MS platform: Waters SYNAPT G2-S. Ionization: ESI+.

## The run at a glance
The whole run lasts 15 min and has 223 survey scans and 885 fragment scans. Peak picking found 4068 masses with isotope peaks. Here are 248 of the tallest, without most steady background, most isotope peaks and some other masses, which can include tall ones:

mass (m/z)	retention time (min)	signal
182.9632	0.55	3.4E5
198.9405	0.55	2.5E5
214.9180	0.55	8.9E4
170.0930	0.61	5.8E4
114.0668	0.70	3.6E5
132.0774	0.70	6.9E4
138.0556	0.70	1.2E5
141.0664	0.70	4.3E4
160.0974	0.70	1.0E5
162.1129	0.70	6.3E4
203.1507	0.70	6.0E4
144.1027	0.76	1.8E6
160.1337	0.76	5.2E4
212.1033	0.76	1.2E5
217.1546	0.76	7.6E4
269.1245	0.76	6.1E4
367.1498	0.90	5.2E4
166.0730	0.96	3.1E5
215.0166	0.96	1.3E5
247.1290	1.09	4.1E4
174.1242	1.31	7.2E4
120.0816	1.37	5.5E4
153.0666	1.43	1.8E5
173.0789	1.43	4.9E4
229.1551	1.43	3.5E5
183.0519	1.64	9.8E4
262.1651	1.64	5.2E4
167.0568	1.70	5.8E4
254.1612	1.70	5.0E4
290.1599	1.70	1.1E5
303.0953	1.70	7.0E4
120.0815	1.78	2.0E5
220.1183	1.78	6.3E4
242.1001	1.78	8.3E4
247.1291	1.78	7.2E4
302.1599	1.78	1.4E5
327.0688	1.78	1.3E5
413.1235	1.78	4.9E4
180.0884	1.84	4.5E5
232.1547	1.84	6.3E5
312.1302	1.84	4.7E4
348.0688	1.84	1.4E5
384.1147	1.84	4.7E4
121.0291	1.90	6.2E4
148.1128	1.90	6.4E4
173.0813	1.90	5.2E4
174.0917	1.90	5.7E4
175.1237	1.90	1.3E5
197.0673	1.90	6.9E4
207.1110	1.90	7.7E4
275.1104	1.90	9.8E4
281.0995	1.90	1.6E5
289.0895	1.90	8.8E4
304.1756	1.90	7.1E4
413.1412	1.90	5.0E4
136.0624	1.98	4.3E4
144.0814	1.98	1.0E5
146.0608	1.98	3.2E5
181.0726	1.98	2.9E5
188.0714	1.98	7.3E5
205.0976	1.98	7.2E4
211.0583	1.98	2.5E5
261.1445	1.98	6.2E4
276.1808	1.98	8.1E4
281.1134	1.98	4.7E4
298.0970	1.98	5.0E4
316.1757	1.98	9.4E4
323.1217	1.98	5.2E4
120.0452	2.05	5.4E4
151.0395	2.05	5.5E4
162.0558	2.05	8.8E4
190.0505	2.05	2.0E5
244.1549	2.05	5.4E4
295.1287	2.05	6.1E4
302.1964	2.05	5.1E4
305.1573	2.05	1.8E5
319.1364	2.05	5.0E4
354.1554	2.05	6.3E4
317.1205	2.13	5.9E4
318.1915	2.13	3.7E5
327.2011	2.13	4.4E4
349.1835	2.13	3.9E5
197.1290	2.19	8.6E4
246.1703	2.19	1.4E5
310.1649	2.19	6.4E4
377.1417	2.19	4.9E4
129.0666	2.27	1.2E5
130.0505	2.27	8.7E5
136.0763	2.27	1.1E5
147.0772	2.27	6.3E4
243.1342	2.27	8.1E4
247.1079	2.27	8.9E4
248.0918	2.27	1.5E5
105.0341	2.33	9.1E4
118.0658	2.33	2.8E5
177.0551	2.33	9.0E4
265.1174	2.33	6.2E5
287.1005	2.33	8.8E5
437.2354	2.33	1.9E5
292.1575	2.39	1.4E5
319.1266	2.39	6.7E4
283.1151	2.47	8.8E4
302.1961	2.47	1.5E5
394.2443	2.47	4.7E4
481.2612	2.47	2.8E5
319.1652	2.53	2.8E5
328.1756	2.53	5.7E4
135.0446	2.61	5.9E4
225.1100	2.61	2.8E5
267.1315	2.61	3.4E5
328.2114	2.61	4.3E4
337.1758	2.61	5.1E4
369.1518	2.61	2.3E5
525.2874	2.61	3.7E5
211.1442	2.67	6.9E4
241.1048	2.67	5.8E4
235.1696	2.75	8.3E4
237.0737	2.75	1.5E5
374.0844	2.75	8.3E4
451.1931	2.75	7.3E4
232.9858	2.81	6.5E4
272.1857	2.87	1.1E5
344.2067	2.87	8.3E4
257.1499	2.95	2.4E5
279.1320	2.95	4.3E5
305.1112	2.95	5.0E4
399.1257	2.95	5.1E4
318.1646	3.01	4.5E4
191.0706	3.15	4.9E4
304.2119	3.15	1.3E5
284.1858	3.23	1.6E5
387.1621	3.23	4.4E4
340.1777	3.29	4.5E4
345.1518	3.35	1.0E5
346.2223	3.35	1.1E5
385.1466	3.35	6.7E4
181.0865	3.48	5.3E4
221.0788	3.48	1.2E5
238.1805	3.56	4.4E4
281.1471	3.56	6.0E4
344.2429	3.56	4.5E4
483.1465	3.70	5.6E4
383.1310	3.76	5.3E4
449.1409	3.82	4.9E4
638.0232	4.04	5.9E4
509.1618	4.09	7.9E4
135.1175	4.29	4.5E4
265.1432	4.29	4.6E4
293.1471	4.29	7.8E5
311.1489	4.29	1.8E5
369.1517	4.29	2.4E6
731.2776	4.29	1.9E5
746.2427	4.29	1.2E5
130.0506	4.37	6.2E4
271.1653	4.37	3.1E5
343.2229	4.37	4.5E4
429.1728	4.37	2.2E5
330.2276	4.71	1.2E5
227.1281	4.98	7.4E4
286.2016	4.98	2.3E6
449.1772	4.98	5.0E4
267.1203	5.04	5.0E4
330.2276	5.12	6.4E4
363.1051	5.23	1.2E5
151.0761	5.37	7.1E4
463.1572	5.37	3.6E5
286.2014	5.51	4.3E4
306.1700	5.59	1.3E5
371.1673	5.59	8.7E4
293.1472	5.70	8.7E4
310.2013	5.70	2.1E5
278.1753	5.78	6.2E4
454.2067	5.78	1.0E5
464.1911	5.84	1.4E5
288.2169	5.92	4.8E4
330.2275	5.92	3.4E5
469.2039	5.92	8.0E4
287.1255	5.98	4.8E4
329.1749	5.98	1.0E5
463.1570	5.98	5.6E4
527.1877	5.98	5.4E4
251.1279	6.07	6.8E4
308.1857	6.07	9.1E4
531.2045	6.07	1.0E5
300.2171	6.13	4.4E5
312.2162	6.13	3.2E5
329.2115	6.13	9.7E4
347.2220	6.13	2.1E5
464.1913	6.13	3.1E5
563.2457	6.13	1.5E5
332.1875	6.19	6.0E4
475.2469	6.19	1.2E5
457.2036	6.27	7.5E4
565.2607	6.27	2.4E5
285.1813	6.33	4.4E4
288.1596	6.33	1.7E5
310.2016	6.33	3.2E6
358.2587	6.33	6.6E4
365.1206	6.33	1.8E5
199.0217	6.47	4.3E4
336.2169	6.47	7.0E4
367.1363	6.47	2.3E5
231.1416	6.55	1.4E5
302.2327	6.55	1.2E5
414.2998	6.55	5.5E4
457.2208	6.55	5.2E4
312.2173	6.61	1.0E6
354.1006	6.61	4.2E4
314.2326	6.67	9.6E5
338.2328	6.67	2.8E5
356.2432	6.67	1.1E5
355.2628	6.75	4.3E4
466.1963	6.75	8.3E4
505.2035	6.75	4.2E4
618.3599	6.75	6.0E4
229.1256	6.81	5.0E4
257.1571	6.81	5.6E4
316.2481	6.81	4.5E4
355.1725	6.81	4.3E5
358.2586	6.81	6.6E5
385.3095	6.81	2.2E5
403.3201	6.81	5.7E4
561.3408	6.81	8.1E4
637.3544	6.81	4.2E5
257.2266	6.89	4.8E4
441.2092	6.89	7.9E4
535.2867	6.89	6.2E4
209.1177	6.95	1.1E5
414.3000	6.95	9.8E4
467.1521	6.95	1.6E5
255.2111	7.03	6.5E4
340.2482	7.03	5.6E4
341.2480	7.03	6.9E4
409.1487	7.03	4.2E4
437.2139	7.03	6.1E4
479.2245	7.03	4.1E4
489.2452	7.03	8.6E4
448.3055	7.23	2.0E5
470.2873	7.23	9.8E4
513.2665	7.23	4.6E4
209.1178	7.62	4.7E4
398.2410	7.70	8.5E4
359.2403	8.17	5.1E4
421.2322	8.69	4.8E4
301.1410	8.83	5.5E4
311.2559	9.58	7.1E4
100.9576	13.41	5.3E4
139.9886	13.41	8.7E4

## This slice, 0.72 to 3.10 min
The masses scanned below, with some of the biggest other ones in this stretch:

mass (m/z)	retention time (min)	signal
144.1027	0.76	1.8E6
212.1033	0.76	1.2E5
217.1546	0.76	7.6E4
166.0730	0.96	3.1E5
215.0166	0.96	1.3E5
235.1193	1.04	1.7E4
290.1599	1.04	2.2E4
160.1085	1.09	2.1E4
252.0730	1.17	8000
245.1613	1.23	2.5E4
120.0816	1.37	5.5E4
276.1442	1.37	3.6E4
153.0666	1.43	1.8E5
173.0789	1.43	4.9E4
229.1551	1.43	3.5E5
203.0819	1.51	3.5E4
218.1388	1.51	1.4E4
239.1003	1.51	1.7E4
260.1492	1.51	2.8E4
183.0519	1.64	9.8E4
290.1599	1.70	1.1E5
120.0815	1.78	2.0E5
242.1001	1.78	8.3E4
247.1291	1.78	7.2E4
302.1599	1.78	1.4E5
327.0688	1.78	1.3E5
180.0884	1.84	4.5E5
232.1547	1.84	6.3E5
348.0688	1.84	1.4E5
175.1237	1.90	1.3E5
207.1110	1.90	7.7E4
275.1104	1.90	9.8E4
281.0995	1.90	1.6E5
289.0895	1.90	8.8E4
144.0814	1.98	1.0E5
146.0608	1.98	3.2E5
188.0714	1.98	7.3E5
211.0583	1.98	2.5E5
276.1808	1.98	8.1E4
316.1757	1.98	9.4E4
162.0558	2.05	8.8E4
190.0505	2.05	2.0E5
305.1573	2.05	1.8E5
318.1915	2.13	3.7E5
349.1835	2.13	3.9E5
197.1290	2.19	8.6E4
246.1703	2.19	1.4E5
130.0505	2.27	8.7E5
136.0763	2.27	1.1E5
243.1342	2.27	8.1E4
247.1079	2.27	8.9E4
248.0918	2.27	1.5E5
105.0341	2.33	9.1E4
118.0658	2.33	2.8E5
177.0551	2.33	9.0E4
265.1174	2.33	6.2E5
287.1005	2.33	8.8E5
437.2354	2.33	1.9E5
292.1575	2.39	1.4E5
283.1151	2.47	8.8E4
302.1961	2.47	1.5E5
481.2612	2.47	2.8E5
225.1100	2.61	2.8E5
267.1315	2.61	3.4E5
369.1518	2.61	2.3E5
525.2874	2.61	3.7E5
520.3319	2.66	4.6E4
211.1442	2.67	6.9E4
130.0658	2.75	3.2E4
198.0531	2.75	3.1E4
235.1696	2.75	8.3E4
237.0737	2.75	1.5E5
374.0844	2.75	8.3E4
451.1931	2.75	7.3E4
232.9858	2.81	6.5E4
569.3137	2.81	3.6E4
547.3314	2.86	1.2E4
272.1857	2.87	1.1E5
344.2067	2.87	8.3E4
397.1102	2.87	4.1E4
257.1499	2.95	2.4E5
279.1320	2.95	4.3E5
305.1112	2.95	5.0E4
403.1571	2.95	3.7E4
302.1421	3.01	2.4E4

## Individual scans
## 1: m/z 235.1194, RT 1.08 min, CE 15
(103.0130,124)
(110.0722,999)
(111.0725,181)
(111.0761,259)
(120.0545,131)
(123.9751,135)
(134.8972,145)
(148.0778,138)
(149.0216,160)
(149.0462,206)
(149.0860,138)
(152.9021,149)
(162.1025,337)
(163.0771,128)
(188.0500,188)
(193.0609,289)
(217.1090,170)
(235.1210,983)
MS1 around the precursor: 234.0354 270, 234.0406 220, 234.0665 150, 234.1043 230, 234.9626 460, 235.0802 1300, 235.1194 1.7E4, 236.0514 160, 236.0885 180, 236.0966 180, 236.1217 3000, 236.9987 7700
Neutral losses: H2O to 217.1090. Tentative formulas, best first: C11H15N4O2+ 0.15.

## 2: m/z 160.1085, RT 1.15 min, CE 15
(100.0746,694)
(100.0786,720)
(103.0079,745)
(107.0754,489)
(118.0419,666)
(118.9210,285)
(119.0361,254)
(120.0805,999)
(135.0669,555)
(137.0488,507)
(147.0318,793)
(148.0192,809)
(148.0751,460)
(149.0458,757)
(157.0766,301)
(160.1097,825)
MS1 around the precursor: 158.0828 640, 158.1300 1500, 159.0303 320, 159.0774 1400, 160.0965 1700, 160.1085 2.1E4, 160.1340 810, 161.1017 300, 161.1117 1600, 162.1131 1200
Best ion formula, uncertain: C6H14N3O2+. A better scan would help confirm this. Much of the strong signal is not assigned to this ion.

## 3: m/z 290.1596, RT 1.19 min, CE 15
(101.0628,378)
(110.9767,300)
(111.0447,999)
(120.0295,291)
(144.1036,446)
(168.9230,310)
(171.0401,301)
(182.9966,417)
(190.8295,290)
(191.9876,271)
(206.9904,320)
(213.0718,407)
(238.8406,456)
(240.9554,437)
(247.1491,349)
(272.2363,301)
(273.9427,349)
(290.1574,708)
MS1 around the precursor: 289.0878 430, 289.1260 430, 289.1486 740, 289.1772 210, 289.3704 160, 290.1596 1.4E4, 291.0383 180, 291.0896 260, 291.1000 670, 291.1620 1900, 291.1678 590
Neutral losses: C6H10O4 to 144.1036. Peaks explained: 120.0295 C3H6NO4+, 111.0447 C6H7O2+. Best ion formula, uncertain: C13H24NO6+. Much of the strong signal is not assigned to this ion.

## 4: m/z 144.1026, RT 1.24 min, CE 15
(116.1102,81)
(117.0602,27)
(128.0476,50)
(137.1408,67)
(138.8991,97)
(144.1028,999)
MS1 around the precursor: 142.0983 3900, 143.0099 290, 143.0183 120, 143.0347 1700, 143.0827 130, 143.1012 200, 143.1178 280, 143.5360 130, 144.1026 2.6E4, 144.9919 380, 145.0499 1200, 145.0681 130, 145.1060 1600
The ion is C7H14NO2+. A better scan would help confirm this.

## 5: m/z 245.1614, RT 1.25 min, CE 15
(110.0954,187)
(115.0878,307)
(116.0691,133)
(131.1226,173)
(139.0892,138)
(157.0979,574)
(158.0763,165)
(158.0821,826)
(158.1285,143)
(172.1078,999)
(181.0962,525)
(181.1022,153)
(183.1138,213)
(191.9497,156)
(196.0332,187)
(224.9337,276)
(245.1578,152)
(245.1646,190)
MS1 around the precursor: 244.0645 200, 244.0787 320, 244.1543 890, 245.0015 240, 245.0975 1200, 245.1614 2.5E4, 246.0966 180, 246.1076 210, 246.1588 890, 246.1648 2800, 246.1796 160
Low-mass fragments fit 115.0878 C5H11N2O+. Tentative formulas, best first: C10H21N4O3+ 0.22.

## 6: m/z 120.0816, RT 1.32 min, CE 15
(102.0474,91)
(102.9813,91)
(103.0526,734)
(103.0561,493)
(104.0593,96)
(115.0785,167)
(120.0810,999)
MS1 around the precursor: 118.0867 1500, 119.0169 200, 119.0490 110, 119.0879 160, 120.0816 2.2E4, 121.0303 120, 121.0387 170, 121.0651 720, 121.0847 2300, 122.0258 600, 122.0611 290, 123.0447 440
Neutral losses: NH3 to 103.0561. The ion is C8H10N+. A better scan would help confirm this.

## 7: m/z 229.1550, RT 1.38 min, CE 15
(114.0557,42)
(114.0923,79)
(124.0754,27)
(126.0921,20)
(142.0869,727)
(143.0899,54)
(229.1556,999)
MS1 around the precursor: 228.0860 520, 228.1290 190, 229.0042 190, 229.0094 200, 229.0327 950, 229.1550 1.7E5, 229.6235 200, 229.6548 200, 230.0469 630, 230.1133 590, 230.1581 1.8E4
Fragments: 142.0869 C7H12NO2+, 114.0923 C6H12NO+. [M]+ of C11H21N2O3; best candidate, uncertain: Tmap, CC(C(=O)N1CCCC1C(=O)[O-])[N+](C)(C)C. Confidence 0.68.
Structure candidates, most likely first: Tmap, CC(C(=O)N1CCCC1C(=O)[O-])[N+](C)(C)C as [M]+, p=68% | C[N+](C)(C)CCC(=O)N1CCCC1C(=O)O as [M]+ (in silico), p=3% | none of these, p=29%

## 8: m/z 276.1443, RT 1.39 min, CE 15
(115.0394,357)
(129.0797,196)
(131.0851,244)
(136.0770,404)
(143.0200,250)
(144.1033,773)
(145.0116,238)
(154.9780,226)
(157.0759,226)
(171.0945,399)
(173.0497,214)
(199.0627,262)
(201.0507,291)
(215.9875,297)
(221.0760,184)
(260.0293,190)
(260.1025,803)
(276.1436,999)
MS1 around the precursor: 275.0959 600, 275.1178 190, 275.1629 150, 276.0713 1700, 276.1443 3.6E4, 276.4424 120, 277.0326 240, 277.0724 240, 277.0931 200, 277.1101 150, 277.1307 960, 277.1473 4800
Neutral losses: C5H8O4 to 144.1033. Low-mass fragments fit 144.1033 C7H14NO2+, 136.0770 C8H10NO+, 115.0394 C5H7O3+. Often a marker: 136.0770 (tyrosine immonium); isomers are possible.

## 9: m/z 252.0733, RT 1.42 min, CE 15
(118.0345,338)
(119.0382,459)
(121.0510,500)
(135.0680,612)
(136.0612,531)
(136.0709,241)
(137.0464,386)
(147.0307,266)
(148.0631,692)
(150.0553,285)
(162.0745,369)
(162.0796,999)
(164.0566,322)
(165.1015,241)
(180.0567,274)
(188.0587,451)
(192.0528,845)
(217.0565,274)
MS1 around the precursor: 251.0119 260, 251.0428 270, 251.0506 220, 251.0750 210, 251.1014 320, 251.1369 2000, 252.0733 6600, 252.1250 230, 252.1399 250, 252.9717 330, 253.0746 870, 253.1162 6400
Neutral losses: C2H4O2 to 192.0528, CH2O2 + H2O to 188.0587.

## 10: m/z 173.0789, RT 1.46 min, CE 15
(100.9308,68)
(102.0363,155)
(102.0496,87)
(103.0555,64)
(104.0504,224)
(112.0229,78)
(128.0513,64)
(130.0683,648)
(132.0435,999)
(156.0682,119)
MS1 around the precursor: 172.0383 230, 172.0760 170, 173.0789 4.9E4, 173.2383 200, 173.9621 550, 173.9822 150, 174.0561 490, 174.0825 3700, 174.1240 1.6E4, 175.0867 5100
Low-mass fragments fit 104.0504 C7H6N+.

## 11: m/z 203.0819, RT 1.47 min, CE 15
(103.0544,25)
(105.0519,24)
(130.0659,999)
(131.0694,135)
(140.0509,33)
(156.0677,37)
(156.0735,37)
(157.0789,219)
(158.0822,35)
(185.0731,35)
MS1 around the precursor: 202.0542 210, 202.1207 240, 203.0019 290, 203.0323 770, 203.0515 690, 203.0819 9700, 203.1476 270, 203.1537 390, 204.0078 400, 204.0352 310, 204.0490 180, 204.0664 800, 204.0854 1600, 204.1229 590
C11H11N2O2+; most likely C11H10N2O2 as [M+H]+. No structure assigned. A better scan would help confirm this. Confidence 0.83.

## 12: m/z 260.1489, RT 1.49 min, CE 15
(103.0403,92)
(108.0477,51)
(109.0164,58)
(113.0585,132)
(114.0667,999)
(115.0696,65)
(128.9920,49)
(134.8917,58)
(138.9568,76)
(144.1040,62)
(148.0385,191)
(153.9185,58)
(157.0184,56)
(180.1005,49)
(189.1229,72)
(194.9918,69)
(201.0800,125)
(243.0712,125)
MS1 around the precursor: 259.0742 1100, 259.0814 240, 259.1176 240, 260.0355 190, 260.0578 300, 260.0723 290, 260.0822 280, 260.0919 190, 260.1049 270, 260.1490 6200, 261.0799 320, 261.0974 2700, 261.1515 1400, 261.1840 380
Tentative formulas, best first: C12H22NO5+ 0.18.

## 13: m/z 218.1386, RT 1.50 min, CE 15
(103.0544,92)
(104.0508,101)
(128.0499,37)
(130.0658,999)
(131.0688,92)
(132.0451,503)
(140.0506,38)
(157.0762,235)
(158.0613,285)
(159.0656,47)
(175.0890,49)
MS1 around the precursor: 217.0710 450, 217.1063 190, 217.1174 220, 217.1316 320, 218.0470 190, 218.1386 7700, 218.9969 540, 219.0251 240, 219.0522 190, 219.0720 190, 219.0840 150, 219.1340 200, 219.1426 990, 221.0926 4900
Not annotated.

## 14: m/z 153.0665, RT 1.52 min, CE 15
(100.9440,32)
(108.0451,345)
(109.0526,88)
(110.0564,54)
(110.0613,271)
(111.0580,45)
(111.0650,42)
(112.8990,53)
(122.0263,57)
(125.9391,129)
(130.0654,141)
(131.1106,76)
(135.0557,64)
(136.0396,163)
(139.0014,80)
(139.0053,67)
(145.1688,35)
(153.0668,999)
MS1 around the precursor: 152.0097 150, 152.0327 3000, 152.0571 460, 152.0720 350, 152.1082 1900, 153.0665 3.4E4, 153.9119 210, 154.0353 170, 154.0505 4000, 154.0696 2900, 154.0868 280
Neutral losses: NH3 to 136.0396, H2O to 135.0557, HNCO to 110.0613, CH3NO to 108.0451. Fragments: 136.0396 C7H6NO2+, 110.0613 C6H8NO+, 108.0451 C6H6NO+. Best ion formula, uncertain: C7H9N2O2+. Confidence 0.64.

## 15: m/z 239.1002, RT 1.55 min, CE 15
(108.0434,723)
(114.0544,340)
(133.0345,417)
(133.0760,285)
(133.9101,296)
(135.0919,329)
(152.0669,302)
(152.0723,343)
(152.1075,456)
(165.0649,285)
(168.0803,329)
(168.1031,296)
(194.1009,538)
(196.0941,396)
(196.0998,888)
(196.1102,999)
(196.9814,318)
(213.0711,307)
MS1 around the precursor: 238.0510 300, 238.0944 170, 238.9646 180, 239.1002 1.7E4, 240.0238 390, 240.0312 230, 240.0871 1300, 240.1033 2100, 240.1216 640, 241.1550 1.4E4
Neutral losses: HNCO to 196.0941. Best ion formula, uncertain: C11H15N2O4+. This ion alone may not settle the call. Much of the strong signal is not assigned to this ion.

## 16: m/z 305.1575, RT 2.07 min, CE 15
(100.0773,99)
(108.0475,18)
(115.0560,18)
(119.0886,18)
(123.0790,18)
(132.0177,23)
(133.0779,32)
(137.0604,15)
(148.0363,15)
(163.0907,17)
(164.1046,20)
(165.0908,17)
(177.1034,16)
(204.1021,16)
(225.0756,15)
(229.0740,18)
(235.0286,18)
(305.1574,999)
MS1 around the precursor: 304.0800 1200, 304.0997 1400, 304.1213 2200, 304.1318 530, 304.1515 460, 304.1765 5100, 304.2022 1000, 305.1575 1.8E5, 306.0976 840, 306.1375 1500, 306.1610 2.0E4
No confident match or formula.

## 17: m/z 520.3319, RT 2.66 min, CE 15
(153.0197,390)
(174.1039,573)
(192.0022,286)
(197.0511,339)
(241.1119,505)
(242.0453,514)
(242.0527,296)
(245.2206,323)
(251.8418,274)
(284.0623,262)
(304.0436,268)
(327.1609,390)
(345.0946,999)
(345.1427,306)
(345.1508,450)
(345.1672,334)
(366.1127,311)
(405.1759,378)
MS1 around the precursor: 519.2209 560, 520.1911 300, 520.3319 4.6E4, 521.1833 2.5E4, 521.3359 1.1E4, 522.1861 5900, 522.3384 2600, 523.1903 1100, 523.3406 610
Best ion formula, uncertain: C22H50NO12+. A better scan would help confirm this. Much of the strong signal is not assigned to this ion.

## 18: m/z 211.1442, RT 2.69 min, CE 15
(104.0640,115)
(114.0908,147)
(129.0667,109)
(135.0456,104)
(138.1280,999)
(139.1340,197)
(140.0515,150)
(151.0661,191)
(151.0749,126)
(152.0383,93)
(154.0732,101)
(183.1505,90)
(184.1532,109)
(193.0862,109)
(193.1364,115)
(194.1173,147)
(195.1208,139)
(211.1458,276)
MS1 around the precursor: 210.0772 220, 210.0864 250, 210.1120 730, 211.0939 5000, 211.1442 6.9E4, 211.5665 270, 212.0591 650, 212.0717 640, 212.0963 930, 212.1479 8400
Neutral losses: NH3 to 194.1173. Assigned ions: 194.1173 C11H16NO2+, 151.0749 C9H11O2+, 138.1280 C9H16N+, 114.0908 C6H12NO+. Best ion formula, uncertain: C11H19N2O2+. Confidence 0.87.

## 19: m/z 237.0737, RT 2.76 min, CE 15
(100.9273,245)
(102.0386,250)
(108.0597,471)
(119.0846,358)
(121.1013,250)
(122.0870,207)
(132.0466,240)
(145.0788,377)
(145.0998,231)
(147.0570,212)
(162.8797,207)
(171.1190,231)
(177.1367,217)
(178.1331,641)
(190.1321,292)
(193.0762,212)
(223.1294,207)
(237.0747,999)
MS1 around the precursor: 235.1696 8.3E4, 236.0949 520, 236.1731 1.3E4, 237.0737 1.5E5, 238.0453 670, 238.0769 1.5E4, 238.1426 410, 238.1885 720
No confident match or formula.

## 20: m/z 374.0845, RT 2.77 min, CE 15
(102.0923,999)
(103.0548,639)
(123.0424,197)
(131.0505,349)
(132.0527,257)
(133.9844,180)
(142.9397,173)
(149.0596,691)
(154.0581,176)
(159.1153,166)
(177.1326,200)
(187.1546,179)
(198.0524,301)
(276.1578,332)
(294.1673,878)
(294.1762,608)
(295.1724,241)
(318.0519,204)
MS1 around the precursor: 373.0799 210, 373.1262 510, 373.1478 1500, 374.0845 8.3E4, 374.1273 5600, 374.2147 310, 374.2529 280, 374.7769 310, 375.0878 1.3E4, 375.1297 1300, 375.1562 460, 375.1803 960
Neutral losses: C6H8O6 to 198.0524. Low-mass fragments fit 103.0548 C8H7+, 102.0923 C5H12NO+.

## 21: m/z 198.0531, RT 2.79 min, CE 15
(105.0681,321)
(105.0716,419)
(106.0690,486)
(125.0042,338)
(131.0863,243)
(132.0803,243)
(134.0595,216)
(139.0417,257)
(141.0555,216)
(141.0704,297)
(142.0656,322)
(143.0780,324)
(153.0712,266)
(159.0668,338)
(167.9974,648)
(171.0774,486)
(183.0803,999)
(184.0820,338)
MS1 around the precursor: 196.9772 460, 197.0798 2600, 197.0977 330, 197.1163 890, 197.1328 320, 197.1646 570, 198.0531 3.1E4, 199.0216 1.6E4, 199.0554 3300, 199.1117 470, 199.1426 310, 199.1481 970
Best ion formula, uncertain: C10H9NNaO2+. This ion alone may not settle the call. Much of the strong signal is not assigned to this ion.

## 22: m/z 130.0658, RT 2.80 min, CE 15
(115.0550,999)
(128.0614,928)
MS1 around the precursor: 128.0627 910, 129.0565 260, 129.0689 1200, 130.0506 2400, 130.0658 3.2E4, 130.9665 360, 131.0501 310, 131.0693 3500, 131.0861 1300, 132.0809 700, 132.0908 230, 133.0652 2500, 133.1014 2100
The ion is C9H8N+. May be an in-source fragment.

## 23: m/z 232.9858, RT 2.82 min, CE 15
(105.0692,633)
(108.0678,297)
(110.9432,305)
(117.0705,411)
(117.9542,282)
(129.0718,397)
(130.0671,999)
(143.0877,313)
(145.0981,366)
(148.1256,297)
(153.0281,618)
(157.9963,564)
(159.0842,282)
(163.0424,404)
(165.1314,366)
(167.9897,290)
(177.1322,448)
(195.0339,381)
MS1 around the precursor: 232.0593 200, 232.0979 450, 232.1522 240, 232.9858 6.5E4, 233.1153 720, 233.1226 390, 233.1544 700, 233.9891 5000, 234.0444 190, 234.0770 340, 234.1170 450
Neutral losses: SO3 to 153.0281.

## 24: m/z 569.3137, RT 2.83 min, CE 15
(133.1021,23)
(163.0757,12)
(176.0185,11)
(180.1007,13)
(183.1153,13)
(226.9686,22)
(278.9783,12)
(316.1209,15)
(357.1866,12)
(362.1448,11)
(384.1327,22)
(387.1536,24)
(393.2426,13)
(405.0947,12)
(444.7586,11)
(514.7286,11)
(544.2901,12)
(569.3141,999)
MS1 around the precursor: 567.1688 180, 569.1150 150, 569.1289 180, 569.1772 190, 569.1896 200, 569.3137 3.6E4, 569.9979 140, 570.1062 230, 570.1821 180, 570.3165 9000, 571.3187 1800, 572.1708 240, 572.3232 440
Best ion formula, uncertain: C24H50NaO13+. This ion alone may not settle the call.

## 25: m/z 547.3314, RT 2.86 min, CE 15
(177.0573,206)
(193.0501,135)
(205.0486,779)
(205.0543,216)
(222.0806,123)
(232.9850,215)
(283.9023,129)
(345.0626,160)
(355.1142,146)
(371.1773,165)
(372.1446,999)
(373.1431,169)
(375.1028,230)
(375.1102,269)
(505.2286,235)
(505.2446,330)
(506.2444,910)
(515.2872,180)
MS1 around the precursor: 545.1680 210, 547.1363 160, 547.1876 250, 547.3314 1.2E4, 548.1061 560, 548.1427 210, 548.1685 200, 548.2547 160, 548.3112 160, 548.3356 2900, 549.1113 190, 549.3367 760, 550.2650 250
Best ion formula, uncertain: C24H51O13+. A better scan would help confirm this. Much of the strong signal is not assigned to this ion.

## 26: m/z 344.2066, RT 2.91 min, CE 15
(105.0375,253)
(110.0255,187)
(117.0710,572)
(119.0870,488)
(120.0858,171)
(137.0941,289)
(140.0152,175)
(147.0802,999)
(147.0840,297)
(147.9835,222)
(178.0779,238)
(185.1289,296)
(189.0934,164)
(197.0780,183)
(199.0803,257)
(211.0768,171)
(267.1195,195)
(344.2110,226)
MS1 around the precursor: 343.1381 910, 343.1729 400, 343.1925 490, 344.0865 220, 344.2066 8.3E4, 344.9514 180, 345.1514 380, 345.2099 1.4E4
The ion is C17H30NO6+. A better scan would help confirm this. Much of the strong signal is not assigned to this ion.

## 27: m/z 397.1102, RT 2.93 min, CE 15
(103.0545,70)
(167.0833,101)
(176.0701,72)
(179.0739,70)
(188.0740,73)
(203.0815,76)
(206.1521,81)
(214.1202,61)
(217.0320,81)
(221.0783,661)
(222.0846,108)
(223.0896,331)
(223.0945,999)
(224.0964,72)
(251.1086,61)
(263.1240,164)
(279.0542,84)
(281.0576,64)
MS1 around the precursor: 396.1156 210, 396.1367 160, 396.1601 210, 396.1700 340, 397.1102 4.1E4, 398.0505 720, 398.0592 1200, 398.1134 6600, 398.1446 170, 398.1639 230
Neutral losses: C6H8O6 to 221.0783. Low-mass fragments fit 103.0545 C8H7+.

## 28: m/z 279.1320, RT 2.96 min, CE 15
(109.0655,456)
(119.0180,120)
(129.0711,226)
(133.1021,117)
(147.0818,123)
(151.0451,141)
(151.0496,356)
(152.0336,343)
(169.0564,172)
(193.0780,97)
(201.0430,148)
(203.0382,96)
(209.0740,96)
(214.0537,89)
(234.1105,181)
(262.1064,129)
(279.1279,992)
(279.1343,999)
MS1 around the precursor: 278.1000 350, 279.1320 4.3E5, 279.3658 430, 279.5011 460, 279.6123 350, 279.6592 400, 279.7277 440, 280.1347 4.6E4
Neutral losses: NH3 to 262.1064, CH3NO to 234.1105. Best ion formula, uncertain: C12H20N2NaO4+. Confidence 0.82. Likely class: Carboxylic acids and derivatives. This ion alone may not settle the call.

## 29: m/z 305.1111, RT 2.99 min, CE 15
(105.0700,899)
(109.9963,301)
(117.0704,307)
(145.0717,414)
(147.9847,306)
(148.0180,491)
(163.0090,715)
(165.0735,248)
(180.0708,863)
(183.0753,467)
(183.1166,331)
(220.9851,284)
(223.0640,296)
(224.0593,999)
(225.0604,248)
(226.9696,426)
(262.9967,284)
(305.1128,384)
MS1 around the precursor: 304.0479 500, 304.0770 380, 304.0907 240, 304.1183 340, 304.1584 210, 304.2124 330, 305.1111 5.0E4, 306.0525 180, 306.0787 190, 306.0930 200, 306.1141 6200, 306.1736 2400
Low-mass fragments fit 117.0704 C9H9+, 105.0700 C8H9+.

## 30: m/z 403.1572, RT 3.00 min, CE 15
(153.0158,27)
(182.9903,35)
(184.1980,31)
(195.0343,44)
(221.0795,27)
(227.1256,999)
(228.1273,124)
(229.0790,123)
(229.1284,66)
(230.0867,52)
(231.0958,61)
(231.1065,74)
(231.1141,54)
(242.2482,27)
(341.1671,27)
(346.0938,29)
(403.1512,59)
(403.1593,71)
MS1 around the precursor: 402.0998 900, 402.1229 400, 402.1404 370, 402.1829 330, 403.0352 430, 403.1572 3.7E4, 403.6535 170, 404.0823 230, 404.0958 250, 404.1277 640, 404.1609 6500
Neutral losses: C6H8O6 to 227.1256. The ion is C16H28NaO10+. A better scan would help confirm this. Confidence 0.93.

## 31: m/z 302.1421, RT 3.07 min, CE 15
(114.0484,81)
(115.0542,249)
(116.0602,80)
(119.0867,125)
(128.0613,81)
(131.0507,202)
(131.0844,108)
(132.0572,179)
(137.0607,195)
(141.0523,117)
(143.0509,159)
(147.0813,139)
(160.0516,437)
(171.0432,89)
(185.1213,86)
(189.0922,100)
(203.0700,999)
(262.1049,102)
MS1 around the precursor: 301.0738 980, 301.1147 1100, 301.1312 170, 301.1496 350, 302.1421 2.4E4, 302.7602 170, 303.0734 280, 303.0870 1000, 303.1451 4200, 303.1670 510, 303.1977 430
Low-mass fragments fit 119.0867 C9H11+, 115.0542 C9H7+.

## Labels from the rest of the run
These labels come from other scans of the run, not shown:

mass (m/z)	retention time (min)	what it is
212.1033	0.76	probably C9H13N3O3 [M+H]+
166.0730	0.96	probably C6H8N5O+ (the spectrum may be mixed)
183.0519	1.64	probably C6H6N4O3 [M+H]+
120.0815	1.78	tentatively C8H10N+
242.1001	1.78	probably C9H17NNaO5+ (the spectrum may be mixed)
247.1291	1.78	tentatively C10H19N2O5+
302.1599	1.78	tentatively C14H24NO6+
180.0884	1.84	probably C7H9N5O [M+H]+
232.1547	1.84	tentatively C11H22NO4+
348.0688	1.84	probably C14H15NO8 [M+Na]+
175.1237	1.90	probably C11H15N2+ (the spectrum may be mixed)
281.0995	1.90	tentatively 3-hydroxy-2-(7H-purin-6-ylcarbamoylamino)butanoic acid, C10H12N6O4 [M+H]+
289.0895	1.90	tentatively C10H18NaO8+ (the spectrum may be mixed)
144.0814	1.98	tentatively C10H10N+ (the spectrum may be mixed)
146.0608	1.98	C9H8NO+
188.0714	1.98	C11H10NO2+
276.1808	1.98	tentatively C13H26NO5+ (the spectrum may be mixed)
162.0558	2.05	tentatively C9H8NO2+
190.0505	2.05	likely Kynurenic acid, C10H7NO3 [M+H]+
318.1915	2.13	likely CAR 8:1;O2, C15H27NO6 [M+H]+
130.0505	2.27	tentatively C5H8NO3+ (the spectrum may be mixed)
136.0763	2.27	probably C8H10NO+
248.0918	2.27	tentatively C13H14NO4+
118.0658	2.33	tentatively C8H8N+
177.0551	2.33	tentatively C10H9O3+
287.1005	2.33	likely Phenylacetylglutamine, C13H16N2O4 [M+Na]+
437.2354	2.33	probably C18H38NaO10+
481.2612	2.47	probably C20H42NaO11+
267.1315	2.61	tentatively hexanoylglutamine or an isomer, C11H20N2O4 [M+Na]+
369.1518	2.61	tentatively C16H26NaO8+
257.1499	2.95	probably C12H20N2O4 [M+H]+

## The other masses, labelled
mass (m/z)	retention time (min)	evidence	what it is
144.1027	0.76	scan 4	probably C7H14NO2+
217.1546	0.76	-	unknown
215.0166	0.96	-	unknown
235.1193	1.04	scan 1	unknown
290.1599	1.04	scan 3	tentatively C13H24NO6+ (the spectrum may be mixed)
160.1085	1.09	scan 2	tentatively C6H14N3O2+ (the spectrum may be mixed)
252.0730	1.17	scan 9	unknown
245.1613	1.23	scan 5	unknown
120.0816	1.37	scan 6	probably C8H10N+
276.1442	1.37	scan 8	unknown
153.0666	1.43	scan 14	tentatively C7H9N2O2+
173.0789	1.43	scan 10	unknown
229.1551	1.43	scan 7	tentatively Tmap, C11H21N2O3 [M]+
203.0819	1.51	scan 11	probably C11H10N2O2 [M+H]+
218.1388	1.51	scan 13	unknown
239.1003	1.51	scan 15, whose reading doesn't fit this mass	unknown
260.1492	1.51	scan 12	unknown
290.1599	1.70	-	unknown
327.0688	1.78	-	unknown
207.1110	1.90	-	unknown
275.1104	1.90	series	probably a PEG-type polymer or detergent, one of a series 44.026 Da apart in neutral mass
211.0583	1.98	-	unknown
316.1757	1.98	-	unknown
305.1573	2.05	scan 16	unknown
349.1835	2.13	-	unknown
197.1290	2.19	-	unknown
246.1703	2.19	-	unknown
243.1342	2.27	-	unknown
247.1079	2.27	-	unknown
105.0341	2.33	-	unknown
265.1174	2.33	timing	probably [M+H]+ of the molecule that gives 287.1005 (likely Phenylacetylglutamine)
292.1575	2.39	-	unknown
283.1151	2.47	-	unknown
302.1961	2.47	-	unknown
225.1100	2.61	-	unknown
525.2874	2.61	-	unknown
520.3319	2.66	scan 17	tentatively C22H50NO12+ (the spectrum may be mixed)
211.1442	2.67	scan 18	tentatively C11H19N2O2+
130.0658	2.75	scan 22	probably C9H8N+
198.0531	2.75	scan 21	tentatively C10H9NNaO2+ (the spectrum may be mixed)
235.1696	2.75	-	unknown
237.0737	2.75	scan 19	unknown
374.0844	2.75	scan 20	unknown
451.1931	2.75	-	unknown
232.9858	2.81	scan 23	unknown
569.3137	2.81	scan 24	tentatively C24H50NaO13+
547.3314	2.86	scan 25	tentatively C24H51O13+ (the spectrum may be mixed)
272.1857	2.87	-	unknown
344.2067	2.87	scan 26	probably C17H30NO6+ (the spectrum may be mixed)
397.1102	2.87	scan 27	unknown
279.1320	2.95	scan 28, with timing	probably [M+Na]+ of the molecule that gives 257.1499 (C12H20N2O4)
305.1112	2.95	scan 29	unknown
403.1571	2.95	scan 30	probably C16H28NaO10+
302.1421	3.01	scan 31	unknown

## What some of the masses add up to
- At 2.33 min, 2 masses probably come from one molecule, likely Phenylacetylglutamine (C13H16N2O4): 287.1005 [M+Na]+ and 265.1174 [M+H]+.
- At 2.95 min, 2 masses probably come from one molecule, C12H20N2O4: 257.1499 [M+H]+ and 279.1320 [M+Na]+.